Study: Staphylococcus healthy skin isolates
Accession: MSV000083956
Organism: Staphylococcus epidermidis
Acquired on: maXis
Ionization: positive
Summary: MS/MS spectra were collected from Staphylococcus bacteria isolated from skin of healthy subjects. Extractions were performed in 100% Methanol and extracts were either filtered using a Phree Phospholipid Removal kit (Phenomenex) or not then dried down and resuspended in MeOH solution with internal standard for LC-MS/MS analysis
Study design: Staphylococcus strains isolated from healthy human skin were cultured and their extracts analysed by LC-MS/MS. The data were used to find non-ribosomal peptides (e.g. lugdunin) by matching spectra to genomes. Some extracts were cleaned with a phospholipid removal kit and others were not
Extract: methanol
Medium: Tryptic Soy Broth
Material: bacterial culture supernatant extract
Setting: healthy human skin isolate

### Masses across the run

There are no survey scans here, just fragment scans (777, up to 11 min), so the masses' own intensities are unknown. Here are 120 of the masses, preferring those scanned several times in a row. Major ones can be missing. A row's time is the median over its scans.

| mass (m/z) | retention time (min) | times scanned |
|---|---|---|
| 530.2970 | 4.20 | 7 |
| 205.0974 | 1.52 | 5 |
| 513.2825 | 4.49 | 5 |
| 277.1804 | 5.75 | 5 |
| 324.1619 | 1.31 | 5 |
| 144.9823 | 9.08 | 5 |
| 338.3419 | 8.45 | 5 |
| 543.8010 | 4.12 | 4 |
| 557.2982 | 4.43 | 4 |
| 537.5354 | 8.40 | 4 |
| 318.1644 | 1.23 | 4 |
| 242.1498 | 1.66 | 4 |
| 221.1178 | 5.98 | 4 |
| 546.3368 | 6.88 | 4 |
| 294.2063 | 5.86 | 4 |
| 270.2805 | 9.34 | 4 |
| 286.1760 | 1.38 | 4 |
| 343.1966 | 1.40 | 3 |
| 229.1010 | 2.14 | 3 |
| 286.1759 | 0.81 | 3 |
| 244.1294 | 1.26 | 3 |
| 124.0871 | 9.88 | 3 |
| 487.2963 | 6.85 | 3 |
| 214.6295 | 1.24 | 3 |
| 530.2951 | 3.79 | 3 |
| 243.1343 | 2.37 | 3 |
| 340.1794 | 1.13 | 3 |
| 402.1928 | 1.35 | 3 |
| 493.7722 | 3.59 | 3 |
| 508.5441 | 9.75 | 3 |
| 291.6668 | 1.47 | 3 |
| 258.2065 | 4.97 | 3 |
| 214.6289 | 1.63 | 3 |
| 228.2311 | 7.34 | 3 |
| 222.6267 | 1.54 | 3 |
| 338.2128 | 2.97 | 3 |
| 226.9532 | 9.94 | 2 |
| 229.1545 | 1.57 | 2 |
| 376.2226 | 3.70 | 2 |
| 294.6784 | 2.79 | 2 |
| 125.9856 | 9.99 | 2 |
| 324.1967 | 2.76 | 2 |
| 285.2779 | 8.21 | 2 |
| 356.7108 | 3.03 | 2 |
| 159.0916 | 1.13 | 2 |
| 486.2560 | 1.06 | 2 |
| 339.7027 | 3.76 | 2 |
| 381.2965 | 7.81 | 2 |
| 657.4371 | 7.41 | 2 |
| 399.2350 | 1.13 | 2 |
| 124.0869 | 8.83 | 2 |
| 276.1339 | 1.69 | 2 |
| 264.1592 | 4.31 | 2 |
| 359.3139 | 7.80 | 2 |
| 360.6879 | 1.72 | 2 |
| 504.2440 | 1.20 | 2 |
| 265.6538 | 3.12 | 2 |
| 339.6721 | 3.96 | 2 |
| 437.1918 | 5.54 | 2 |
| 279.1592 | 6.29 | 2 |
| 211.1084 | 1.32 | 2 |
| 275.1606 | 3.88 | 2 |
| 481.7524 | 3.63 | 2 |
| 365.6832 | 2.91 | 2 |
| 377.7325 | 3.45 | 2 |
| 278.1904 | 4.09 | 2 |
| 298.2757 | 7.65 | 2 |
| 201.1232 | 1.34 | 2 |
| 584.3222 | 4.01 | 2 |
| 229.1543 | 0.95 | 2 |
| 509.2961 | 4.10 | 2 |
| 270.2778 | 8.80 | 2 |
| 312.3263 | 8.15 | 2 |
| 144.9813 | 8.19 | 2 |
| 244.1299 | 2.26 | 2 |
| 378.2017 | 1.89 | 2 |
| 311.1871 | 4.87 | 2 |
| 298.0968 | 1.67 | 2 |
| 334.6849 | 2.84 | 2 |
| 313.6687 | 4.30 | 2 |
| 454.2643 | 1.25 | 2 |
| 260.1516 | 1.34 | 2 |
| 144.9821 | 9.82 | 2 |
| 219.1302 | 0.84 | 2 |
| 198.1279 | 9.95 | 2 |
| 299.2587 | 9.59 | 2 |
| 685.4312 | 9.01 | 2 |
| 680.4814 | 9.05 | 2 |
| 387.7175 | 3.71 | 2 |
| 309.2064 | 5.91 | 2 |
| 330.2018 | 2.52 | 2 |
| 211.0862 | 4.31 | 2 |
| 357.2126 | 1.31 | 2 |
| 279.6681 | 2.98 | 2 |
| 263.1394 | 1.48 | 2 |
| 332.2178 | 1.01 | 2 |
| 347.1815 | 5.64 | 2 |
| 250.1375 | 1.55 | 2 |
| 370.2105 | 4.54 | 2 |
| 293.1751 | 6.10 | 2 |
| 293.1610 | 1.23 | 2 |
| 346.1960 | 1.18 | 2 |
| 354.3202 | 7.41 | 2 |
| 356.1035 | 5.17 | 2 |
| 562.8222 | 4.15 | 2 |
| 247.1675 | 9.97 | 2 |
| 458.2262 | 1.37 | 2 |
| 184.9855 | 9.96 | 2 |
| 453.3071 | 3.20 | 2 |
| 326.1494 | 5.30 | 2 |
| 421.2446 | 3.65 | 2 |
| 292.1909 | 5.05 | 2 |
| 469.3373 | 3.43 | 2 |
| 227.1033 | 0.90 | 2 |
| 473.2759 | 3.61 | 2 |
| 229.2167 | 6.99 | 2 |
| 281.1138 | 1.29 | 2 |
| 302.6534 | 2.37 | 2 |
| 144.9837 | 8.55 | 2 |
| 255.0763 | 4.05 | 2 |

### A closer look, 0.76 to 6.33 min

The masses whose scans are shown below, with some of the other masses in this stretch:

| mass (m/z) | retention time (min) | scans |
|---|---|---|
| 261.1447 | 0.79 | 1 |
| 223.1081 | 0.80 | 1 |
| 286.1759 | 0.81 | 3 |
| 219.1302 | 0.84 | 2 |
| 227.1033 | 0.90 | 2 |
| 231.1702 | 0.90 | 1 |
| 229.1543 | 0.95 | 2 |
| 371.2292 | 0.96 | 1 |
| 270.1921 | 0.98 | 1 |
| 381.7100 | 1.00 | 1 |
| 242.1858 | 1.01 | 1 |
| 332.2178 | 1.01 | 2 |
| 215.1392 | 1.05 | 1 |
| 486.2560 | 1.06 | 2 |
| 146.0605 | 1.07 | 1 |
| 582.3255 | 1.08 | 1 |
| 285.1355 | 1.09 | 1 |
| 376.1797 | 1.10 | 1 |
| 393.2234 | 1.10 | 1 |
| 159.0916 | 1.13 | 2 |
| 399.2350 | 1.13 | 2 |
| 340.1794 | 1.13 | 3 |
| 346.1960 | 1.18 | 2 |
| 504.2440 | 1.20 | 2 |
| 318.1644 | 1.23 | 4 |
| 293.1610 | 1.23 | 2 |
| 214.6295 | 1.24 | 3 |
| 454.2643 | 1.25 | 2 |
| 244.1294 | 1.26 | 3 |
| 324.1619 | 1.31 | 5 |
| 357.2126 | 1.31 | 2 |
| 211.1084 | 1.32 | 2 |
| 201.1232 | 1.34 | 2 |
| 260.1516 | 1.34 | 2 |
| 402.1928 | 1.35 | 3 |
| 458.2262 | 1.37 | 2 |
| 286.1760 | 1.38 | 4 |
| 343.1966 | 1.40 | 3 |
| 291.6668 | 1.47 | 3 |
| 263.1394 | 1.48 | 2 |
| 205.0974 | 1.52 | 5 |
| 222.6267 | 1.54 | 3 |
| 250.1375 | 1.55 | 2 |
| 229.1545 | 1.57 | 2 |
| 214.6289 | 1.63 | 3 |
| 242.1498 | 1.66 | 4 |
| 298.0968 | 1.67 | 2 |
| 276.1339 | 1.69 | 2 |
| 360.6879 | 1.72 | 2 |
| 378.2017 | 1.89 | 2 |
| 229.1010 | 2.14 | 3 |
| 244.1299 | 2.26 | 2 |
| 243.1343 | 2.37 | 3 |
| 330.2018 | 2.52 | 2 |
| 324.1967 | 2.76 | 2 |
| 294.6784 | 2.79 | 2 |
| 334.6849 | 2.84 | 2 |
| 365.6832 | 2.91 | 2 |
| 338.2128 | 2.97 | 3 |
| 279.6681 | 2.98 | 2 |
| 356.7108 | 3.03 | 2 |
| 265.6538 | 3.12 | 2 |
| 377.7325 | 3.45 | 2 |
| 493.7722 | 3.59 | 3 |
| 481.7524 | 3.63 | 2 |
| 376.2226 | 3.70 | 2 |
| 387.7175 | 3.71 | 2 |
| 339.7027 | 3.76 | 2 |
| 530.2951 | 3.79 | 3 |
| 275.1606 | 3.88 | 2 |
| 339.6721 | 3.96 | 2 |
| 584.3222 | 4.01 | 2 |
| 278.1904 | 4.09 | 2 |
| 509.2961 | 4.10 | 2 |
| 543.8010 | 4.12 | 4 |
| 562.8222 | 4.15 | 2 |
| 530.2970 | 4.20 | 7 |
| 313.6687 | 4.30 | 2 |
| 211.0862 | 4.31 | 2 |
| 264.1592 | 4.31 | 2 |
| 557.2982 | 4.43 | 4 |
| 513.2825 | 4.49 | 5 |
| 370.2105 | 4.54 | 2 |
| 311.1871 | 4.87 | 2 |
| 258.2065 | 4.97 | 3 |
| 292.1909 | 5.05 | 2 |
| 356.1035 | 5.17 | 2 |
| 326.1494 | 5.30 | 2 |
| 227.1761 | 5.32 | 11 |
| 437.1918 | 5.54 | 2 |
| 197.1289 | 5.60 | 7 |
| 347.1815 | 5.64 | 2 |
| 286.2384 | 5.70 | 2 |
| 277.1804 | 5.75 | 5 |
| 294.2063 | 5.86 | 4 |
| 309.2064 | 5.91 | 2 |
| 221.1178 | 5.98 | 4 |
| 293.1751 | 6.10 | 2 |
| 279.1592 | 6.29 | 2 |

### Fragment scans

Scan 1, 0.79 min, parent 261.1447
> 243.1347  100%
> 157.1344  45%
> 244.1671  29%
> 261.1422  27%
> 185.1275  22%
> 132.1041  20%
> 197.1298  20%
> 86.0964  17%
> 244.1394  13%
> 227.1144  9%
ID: [M+H]+ of C11H20N2O5; probably gamma-Glutamylleucine, CC(C)CC(NC(=O)CCC(N)C(=O)O)C(=O)O or a near isomer. (p = 0.75).
Peak formulas, by exact mass: 86.0964 = C5H12N+ loss of C6H9NO5 | 157.1344 = C8H17N2O+ loss of C3H4O4 | 185.1275 = C9H17N2O2+ loss of C2H4O3 | 197.1298 = C10H17N2O2+ loss of CH2O2 + H2O | 243.1347 = C11H19N2O4+ loss of H2O | 261.1422 = C11H21N2O5+ precursor
Structure candidates for C11H20N2O5 [M+H]+, most likely first: 0.43 gamma-Glutamylleucine, CC(C)CC(NC(=O)CCC(N)C(=O)O)C(=O)O | 0.57 other

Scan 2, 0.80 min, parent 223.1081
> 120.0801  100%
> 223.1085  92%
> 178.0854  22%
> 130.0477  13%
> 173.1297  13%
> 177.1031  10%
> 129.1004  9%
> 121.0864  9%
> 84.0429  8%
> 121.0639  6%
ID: Likely formula C11H14N2O3 ([M+H]+, ion C11H15N2O3+). (p = 0.83). Likely class: Carboxylic acids and derivatives.
Peak formulas, by exact mass: 84.0429 = C4H6NO+ loss of C7H9NO2 | 120.0801 = C8H10N+ loss of C3H5NO3 | 121.0639 = C8H9O+ loss of C3H6N2O2 | 177.1031 = C10H13N2O+ loss of CH2O2 | 178.0854 = C10H12NO2+ loss of CH3NO | 223.1085 = C11H15N2O3+ precursor
Structure candidates for C11H14N2O3 [M+H]+, most likely first: 0.24 Glycyl-phenylalanine, NCC(=O)NC(Cc1ccccc1)C(=O)O | 0.06 2-(methylcarbamoylamino)-3-phenylpropanoic acid, CNC(=O)NC(Cc1ccccc1)C(=O)O | 0.70 other

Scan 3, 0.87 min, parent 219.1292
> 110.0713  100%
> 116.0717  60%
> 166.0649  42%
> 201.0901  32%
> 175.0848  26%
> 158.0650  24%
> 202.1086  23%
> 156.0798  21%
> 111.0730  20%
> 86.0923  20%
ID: Not annotated.

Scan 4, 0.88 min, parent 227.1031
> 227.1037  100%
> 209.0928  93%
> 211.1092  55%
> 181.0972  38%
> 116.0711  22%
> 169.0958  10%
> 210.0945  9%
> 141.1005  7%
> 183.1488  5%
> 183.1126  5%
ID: Best ion formula, uncertain: C10H15N2O4+. (p = 0.66).
Peak formulas, by exact mass: 116.0711 = C5H10NO2+ loss of C5H5NO2 | 141.1005 = C7H13N2O+ loss of C3H2O3 | 169.0958 = C8H13N2O2+ loss of C2H2O2 | 181.0972 = C9H13N2O2+ loss of CH2O2 | 183.1126 = C9H15N2O2+ loss of CO2 | 209.0928 = C10H13N2O3+ loss of H2O | 227.1037 = C10H15N2O4+ precursor
Structure candidates for C10H14N2O4 [M+H]+, most likely first: 0.35 Cyclo(Pro-Glu), O=C(O)CCC1NC(=O)C2CCCN2C1=O | 0.65 other

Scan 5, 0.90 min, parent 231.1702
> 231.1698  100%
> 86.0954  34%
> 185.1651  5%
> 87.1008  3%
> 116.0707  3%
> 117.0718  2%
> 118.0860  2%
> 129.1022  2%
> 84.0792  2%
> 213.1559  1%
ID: Likely formula C11H22N2O3 ([M+H]+, ion C11H23N2O3+). (p = 0.98).
Peak formulas, by exact mass: 84.0792 = C5H10N+ loss of C6H13NO3 | 86.0954 = C5H12N+ loss of C6H11NO3 | 116.0707 = C5H10NO2+ loss of C6H13NO | 118.0860 = C5H12NO2+ loss of C6H11NO | 129.1022 = C6H13N2O+ loss of C5H10O2 | 185.1651 = C10H21N2O+ loss of CH2O2 | 231.1698 = C11H23N2O3+ precursor

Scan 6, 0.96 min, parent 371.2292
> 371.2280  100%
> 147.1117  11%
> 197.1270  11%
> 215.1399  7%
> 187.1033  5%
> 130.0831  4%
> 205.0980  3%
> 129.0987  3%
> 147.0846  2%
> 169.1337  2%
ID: Best ion formula, uncertain: C17H31N4O5+. A better scan would help confirm this. (p = 0.77).
Peak formulas, by exact mass: 147.1117 = C6H15N2O2+ | 169.1337 = C9H17N2O+ | 197.1270 = C10H17N2O2+ loss of C7H14N2O3 | 215.1399 = C10H19N2O3+ loss of C7H12N2O2 | 371.2280 = C17H31N4O5+ precursor

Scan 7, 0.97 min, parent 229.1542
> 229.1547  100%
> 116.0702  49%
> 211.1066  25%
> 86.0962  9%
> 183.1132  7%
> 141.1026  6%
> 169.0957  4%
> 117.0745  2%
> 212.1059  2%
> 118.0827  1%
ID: Best ion formula, uncertain: C11H21N2O3+. (p = 0.69). Likely class: Carboxylic acids and derivatives.
Peak formulas, by exact mass: 86.0962 = C5H12N+ loss of C6H9NO3 | 116.0702 = C5H10NO2+ loss of C6H11NO | 141.1026 = C7H13N2O+ loss of C4H8O2 | 169.0957 = C8H13N2O2+ loss of C3H8O | 183.1132 = C9H15N2O2+ loss of C2H6O | 229.1547 = C11H21N2O3+ precursor
Structure candidates for C11H20N2O3 [M+H]+, most likely first: 0.13 H-Ile-Pro-OH, CCC(C)C(N)C(=O)N1CCCC1C(=O)O | 0.11 Leucylproline, CC(C)CC(N)C(=O)N1CCCC1C(=O)O | 0.76 other

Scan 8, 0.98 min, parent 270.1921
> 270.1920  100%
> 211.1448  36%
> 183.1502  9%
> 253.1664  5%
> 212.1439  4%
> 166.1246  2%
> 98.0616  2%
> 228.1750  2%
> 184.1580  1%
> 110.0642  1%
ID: Tentatively cyclo(L-Leu-Arg), CC(C)CC1NC(=O)C(CCCNC(=N)N)NC1=O or a related isomer (C12H23N5O2, [M+H]+). (p = 0.50).
Peak formulas, by exact mass: 98.0616 = C5H8NO+ loss of C7H16N4O | 183.1502 = C10H19N2O+ loss of C2H5N3O | 211.1448 = C11H19N2O2+ loss of CH5N3 | 253.1664 = C12H21N4O2+ loss of NH3 | 270.1920 = C12H24N5O2+ precursor
Structure candidates for C12H23N5O2 [M+H]+, most likely first: 0.36 cyclo(L-Leu-Arg), CC(C)CC1NC(=O)C(CCCNC(=N)N)NC1=O | 0.08 CCC(C)C1NC(=O)C(CCCNC(=N)N)NC1=O (in silico) | 0.56 other

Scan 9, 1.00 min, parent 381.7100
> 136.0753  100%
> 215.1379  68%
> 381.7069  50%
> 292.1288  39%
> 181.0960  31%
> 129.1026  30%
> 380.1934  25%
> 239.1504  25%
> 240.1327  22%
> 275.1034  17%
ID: Unassigned.

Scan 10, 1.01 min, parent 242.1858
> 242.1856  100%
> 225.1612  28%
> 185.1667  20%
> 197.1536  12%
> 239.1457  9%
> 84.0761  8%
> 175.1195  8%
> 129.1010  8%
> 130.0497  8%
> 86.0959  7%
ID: Composition C12H24N3O2+; not identified further. A better scan would help confirm this.

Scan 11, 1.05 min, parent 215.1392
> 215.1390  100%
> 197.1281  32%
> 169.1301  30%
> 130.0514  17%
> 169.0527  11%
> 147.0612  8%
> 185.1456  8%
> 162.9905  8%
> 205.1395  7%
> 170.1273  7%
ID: Best ion formula, uncertain: C10H19N2O3+.

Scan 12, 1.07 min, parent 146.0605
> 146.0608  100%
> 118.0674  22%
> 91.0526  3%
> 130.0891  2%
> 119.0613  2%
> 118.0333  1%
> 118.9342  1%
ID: Best ion formula, uncertain: C9H8NO+. A better scan would help confirm this.

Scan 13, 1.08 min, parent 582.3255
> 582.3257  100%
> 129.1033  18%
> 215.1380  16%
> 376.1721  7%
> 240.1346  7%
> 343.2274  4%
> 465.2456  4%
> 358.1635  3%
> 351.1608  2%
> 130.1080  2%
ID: Likely formula C26H43N7O8 ([M+H]+, ion C26H44N7O8+). (p = 0.82).
Peak formulas, by exact mass: 129.1033 = C6H13N2O+ | 215.1380 = C10H19N2O3+ | 240.1346 = C11H18N3O3+ | 351.1608 = C11H23N6O7+ | 582.3257 = C26H44N7O8+ precursor
Structure candidates for C26H43N7O8 [M+H]+, most likely first: 0.15 CC(C)C(NC(=O)C1CCCN1C(=O)C(CCCCN)NC(=O)C(CCC(N)=O)NC(=O)C1CCC(=O)N1)C(=O)O (in silico) | 0.85 other

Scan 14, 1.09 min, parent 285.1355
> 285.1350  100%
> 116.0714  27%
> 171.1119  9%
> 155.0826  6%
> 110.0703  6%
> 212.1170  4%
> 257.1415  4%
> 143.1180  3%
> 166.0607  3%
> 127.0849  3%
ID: Tentatively CYCLO(-HIS-PHE), O=C1NC(Cc2cnc[nH]2)C(=O)NC1Cc1ccccc1 or a related isomer (C15H16N4O2, [M+H]+). (p = 0.58).
Peak formulas, by exact mass: 110.0703 = C5H8N3+ loss of C10H9NO2 | 116.0714 = C5H10NO2+ loss of C10H7N3 | 127.0849 = C6H11N2O+ loss of C9H6N2O | 155.0826 = C7H11N2O2+ loss of C8H6N2 | 166.0607 = C7H8N3O2+ loss of C8H9N | 212.1170 = C13H14N3+ loss of C2H3NO2 | 257.1415 = C14H17N4O+ loss of CO | 285.1350 = C15H17N4O2+ precursor

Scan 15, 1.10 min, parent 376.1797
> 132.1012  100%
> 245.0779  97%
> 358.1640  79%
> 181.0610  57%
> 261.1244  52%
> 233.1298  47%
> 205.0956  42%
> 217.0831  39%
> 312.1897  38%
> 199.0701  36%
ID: Unassigned.

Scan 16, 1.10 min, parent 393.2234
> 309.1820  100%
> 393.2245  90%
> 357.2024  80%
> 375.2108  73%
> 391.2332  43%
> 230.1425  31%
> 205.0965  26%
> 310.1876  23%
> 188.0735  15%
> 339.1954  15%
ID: Best ion formula, uncertain: C17H33N2O8+. A better scan would help confirm this. (p = 0.88).
Peak formulas, by exact mass: 205.0965 = C11H13N2O2+ | 309.1820 = C16H25N2O4+ | 357.2024 = C17H29N2O6+ loss of 2 H2O | 375.2108 = C17H31N2O7+ loss of H2O | 393.2245 = C17H33N2O8+ precursor

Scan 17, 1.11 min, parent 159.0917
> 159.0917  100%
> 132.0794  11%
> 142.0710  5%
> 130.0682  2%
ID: Likely formula C10H10N2 ([M+H]+, ion C10H11N2+). A better scan would help confirm this. (p = 0.87).
Peak formulas, by exact mass: 132.0794 = C9H10N+ loss of HCN | 159.0917 = C10H11N2+ precursor
Structure candidates for C10H10N2 [M+H]+, most likely first: 0.28 1,5-Naphthalenediamine, Nc1cccc2c(N)cccc12 | 0.11 1,2,3,4-tetrahydropyrrolo[2,3-b]indole, c1ccc2c3c([nH]c2c1)NCC3 | 0.06 2-(1H-indol-3-yl)ethanimine, N=CCc1c[nH]c2ccccc12 | 0.03 1,2,3,4-tetrahydroisoquinoline-3-carbonitrile, N#CC1Cc2ccccc2CN1 | 0.52 other

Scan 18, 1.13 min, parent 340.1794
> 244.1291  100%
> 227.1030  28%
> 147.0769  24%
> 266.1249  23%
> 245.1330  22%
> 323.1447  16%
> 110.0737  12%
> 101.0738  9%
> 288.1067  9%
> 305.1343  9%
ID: Tentatively Alogliptin, Cn1c(=O)cc(N2CCCC(N)C2)n(Cc2ccccc2C#N)c1=O or a related isomer (C18H21N5O2, [M+H]+). A better scan would help confirm this. (p = 0.58).
Structure candidates for C18H21N5O2 [M+H]+, most likely first: 0.31 Alogliptin, Cn1c(=O)cc(N2CCCC(N)C2)n(Cc2ccccc2C#N)c1=O | 0.69 other

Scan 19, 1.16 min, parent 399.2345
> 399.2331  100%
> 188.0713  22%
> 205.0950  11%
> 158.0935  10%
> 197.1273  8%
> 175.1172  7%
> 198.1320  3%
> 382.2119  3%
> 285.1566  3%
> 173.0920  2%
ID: Not annotated.

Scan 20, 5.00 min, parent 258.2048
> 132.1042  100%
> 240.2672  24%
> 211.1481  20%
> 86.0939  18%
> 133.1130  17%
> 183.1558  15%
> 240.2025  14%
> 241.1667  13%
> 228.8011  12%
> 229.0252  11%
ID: Composition C14H28NO3+; not identified further. A better scan would help confirm this. Much of the strong signal is not assigned to this ion.

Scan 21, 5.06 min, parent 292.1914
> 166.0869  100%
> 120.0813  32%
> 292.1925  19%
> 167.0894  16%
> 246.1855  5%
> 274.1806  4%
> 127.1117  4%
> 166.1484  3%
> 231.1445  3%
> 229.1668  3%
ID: [M+H]+ of C17H25NO3; best candidate, uncertain: Phe-C8:0, CCCCCCCC(=O)NC(Cc1ccccc1)C(=O)O. (p = 0.54).
Peak formulas, by exact mass: 120.0813 = C8H10N+ loss of C9H16O3 | 166.0869 = C9H12NO2+ loss of C8H14O | 246.1855 = C16H24NO+ loss of CH2O2 | 292.1925 = C17H26NO3+ precursor
Structure candidates for C17H25NO3 [M+H]+, most likely first: 0.54 Phe-C8:0, CCCCCCCC(=O)NC(Cc1ccccc1)C(=O)O | 0.46 other

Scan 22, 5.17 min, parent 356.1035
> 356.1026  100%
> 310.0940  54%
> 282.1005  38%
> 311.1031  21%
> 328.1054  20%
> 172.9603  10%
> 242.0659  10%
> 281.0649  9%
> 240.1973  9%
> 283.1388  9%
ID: Likely formula C21H13N3O3 ([M+H]+, ion C21H14N3O3+). A better scan would help confirm this. (p = 0.86).
Peak formulas, by exact mass: 282.1005 = C19H12N3+ loss of C2H2O3 | 310.0940 = C20H12N3O+ loss of CH2O2 | 328.1054 = C20H14N3O2+ loss of CO | 356.1026 = C21H14N3O3+ precursor
Structure candidates for C21H13N3O3 [M+H]+, most likely first: 0.27 O=C(O)c1cc2c([nH]c3ccccc32)c(=O)c(-c2c[nH]c3ccccc23)n1 | 0.03 Pityriacitrin B, O=C(O)c1cc2c([nH]c3ccccc32)c(C(=O)c2c[nH]c3ccccc23)n1 | 0.70 other

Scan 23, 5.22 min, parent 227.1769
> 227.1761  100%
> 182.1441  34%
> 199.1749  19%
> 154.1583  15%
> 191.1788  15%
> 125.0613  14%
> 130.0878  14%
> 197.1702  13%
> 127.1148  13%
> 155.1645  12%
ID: Fragments with one fitting formula: 154.1583 C10H20N+, 130.0878 C6H12NO2+, 125.0613 C7H9O2+.

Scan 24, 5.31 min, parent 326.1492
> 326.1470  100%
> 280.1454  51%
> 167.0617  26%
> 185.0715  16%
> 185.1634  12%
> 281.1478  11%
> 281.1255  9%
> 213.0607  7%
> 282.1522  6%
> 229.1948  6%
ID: Likely formula C18H19N3O3 ([M+H]+, ion C18H20N3O3+). (p = 0.81).
Peak formulas, by exact mass: 167.0617 = C11H7N2+ loss of C7H13NO3 | 185.0715 = C11H9N2O+ loss of C7H11NO2 | 280.1454 = C17H18N3O+ loss of CH2O2 | 281.1255 = C17H17N2O2+ loss of CH3NO | 326.1470 = C18H20N3O3+ precursor

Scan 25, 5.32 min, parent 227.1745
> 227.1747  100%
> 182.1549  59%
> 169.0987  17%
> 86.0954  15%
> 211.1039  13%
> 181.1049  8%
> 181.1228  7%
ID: Best ion formula, uncertain: C12H23N2O2+. (p = 0.51).
Peak formulas, by exact mass: 86.0954 = C5H12N+ loss of C7H11NO2 | 169.0987 = C8H13N2O2+ loss of C4H10 | 181.1228 = C11H17O2+ loss of CH6N2 | 182.1549 = C11H20NO+ loss of CH3NO | 227.1747 = C12H23N2O2+ precursor
Structure candidates for C12H22N2O2 [M+H]+, most likely first: 0.17 Cyclo-(Leu-Ile), CCC(C)C1N=C(O)C(CC(C)C)N=C1O | 0.83 other

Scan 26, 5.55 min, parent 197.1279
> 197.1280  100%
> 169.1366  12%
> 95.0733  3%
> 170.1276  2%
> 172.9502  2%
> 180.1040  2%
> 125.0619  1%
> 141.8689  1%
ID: Best ion formula, uncertain: C10H17N2O2+.

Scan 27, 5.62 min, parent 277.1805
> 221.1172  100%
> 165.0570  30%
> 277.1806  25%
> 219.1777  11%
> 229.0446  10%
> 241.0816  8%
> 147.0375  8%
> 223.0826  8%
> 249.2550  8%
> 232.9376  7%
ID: Best ion formula, uncertain: C17H25O3+. A better scan would help confirm this. (p = 0.78).
Peak formulas, by exact mass: 221.1172 = C13H17O3+ loss of C4H8 | 277.1806 = C17H25O3+ precursor

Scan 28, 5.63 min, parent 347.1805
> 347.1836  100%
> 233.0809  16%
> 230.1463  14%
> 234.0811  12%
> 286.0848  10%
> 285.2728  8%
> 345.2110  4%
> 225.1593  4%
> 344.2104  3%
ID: Best ion formula, uncertain: C18H28NaO5+. This ion alone may not settle the call.

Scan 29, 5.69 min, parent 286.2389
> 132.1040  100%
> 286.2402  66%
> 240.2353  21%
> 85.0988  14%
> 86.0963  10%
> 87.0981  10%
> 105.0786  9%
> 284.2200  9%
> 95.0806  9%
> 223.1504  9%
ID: Best ion formula, uncertain: C16H32NO3+. Much of the strong signal is not assigned to this ion.

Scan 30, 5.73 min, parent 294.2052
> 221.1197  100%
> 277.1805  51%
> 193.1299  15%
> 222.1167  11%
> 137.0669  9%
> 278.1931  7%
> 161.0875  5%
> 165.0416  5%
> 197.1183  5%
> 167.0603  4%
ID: Composition C17H28NO3+; not identified further. Much of the strong signal is not assigned to this ion.

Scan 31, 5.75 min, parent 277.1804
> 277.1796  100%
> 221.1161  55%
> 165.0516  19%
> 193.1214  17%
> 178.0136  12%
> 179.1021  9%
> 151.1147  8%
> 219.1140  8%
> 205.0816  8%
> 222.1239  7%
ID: Best ion formula, uncertain: C17H25O3+. A better scan would help confirm this.

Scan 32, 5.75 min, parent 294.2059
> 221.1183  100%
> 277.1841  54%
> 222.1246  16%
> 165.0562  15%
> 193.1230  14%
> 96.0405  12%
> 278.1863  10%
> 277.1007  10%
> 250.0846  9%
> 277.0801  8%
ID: Likely formula C17H24O3 ([M+NH4]+, ion C17H28NO3+). (p = 0.86).
Peak formulas, by exact mass: 165.0562 = C9H9O3+ loss of C8H19N | 193.1230 = C12H17O2+ loss of C5H11NO | 221.1183 = C13H17O3+ loss of C4H11N

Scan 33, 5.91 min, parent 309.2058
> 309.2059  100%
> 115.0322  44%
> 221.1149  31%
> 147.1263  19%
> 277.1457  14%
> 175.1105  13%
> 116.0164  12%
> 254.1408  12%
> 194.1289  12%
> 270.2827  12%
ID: Best ion formula, uncertain: C18H29O4+. A better scan would help confirm this.

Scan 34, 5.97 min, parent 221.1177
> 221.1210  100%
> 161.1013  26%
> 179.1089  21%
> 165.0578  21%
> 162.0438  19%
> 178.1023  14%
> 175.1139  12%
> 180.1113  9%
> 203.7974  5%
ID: Precursor loses C2H2O to 179.1089, CH2O2 to 175.1139, C3H9N to 162.0438.

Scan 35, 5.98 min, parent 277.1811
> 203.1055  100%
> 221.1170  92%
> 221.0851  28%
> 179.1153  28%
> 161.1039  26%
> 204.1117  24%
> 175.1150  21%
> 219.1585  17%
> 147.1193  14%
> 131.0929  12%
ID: Composition C17H25O3+; not identified further. A better scan would help confirm this.

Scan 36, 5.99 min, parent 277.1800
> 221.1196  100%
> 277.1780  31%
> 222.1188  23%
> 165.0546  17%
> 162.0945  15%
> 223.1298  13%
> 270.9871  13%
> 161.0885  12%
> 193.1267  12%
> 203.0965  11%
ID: Best ion formula, uncertain: C17H25O3+. A better scan would help confirm this. Much of the strong signal is not assigned to this ion.

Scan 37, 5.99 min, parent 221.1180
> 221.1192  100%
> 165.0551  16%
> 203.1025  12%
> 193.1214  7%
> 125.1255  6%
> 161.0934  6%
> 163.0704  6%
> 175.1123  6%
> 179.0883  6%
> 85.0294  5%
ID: Best ion formula, uncertain: C13H17O3+. May be an in-source fragment.

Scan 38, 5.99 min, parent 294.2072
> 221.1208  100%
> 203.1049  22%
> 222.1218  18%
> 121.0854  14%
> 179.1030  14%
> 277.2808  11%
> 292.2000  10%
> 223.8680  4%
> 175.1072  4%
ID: Composition C17H28NO3+; not identified further. Much of the strong signal is not assigned to this ion.

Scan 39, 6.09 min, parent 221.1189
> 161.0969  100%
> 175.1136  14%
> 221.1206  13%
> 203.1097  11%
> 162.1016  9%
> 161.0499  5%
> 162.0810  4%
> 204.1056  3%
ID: Composition C13H17O3+; not identified further. A better scan would help confirm this. (p = 0.93).
Peak formulas, by exact mass: 161.0969 = C11H13O+ loss of C2H4O2

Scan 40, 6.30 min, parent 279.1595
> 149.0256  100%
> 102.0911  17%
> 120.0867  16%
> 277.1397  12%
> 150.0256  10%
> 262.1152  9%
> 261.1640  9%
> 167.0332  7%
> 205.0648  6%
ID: Likely formula C16H22O4 ([M+H]+, ion C16H23O4+). Much of the strong signal is not assigned to this ion.

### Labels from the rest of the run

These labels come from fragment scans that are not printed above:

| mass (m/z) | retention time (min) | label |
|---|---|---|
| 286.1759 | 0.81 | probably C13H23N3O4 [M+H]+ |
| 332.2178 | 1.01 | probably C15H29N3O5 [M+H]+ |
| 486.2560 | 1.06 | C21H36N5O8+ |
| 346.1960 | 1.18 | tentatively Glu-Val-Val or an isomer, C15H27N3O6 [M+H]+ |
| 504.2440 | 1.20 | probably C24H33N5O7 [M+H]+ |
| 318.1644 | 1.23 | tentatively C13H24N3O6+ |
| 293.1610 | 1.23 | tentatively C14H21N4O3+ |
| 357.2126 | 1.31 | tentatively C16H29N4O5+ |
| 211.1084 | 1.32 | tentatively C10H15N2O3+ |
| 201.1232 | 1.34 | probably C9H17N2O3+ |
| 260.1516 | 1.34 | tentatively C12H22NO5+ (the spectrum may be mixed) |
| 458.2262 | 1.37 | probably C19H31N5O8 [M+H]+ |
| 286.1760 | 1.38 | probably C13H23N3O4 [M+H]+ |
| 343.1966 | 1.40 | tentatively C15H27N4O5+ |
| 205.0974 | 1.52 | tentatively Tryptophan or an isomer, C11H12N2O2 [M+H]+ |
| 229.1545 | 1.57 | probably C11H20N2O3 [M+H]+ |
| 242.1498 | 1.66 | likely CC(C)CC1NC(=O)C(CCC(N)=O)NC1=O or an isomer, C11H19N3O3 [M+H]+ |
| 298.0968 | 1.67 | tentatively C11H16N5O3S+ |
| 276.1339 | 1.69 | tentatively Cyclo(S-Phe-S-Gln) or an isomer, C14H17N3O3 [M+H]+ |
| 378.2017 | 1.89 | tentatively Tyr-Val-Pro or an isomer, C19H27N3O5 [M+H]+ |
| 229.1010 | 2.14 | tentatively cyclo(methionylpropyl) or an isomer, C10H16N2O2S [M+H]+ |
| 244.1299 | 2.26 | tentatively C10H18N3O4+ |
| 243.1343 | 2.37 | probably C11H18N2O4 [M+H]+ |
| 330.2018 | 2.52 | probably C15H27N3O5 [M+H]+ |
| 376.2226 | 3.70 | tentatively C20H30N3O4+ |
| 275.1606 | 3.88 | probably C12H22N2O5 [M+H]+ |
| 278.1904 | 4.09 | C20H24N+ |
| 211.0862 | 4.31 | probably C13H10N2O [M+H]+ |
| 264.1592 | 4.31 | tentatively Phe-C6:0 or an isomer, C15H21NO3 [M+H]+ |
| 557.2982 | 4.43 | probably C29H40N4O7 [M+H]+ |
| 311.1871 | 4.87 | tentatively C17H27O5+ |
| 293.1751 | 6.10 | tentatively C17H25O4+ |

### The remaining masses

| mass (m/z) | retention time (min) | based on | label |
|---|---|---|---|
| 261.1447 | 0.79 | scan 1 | likely gamma-Glutamylleucine or an isomer, C11H20N2O5 [M+H]+ |
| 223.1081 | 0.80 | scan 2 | probably C11H14N2O3 [M+H]+ |
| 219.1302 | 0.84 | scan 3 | not assigned |
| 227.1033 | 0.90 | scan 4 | tentatively C10H15N2O4+ |
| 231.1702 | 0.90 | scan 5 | probably C11H22N2O3 [M+H]+ |
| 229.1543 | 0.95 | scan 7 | tentatively C11H21N2O3+ |
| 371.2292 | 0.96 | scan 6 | tentatively C17H31N4O5+ |
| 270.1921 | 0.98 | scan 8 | tentatively cyclo(L-Leu-Arg) or an isomer, C12H23N5O2 [M+H]+ |
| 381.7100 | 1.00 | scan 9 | not assigned |
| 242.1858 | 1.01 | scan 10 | probably C12H24N3O2+ |
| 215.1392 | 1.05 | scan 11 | tentatively C10H19N2O3+ |
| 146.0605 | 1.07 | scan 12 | tentatively C9H8NO+ |
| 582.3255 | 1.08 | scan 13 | probably C26H43N7O8 [M+H]+ |
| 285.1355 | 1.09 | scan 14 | tentatively CYCLO(-HIS-PHE) or an isomer, C15H16N4O2 [M+H]+ |
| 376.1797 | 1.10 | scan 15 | not assigned |
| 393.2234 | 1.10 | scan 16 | tentatively C17H33N2O8+ |
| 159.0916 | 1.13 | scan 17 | probably C10H10N2 [M+H]+ |
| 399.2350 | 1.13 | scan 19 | not assigned |
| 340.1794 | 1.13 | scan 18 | tentatively Alogliptin or an isomer, C18H21N5O2 [M+H]+ |
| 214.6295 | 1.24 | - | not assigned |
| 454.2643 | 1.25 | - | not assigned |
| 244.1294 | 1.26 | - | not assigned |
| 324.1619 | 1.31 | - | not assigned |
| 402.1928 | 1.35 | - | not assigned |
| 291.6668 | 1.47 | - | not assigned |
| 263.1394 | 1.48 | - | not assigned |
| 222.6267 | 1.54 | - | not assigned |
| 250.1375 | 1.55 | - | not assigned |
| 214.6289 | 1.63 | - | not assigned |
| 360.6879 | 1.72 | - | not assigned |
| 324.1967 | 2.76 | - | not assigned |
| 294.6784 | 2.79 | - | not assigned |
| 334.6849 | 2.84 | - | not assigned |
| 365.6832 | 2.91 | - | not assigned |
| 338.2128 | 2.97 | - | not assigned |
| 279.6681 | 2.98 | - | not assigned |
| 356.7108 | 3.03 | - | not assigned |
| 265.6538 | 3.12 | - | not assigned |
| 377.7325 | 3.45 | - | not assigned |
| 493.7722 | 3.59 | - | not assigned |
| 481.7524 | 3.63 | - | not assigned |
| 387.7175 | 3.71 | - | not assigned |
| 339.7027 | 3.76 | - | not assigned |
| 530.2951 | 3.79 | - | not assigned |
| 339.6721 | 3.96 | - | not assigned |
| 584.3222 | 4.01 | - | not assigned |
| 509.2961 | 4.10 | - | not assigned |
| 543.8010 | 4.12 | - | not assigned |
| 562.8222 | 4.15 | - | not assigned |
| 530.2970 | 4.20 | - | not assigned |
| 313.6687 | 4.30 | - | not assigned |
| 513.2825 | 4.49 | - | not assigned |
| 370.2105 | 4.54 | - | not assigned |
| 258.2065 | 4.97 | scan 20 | probably C14H28NO3+ (the spectrum may be mixed) |
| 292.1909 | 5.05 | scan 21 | tentatively Phe-C8:0, C17H25NO3 [M+H]+ |
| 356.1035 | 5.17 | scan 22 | probably C21H13N3O3 [M+H]+ |
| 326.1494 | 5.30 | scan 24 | probably C18H19N3O3 [M+H]+ |
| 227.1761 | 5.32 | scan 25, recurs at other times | tentatively C12H23N2O2+ (perhaps background, or a peak's tail) |
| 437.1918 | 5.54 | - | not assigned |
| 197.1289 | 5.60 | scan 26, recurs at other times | tentatively C10H17N2O2+ (perhaps background, or a peak's tail) |
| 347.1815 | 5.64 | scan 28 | tentatively C18H28NaO5+ |
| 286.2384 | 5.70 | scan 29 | tentatively C16H32NO3+ (the spectrum may be mixed) |
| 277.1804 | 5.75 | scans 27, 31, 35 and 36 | tentatively C17H25O3+ |
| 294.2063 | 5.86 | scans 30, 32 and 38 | probably C17H24O3 [M+NH4]+ |
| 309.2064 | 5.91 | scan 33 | tentatively C18H29O4+ |
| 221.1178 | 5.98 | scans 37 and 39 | tentatively C13H17O3+ |
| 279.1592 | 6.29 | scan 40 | probably C16H22O4 [M+H]+ (the spectrum may be mixed) |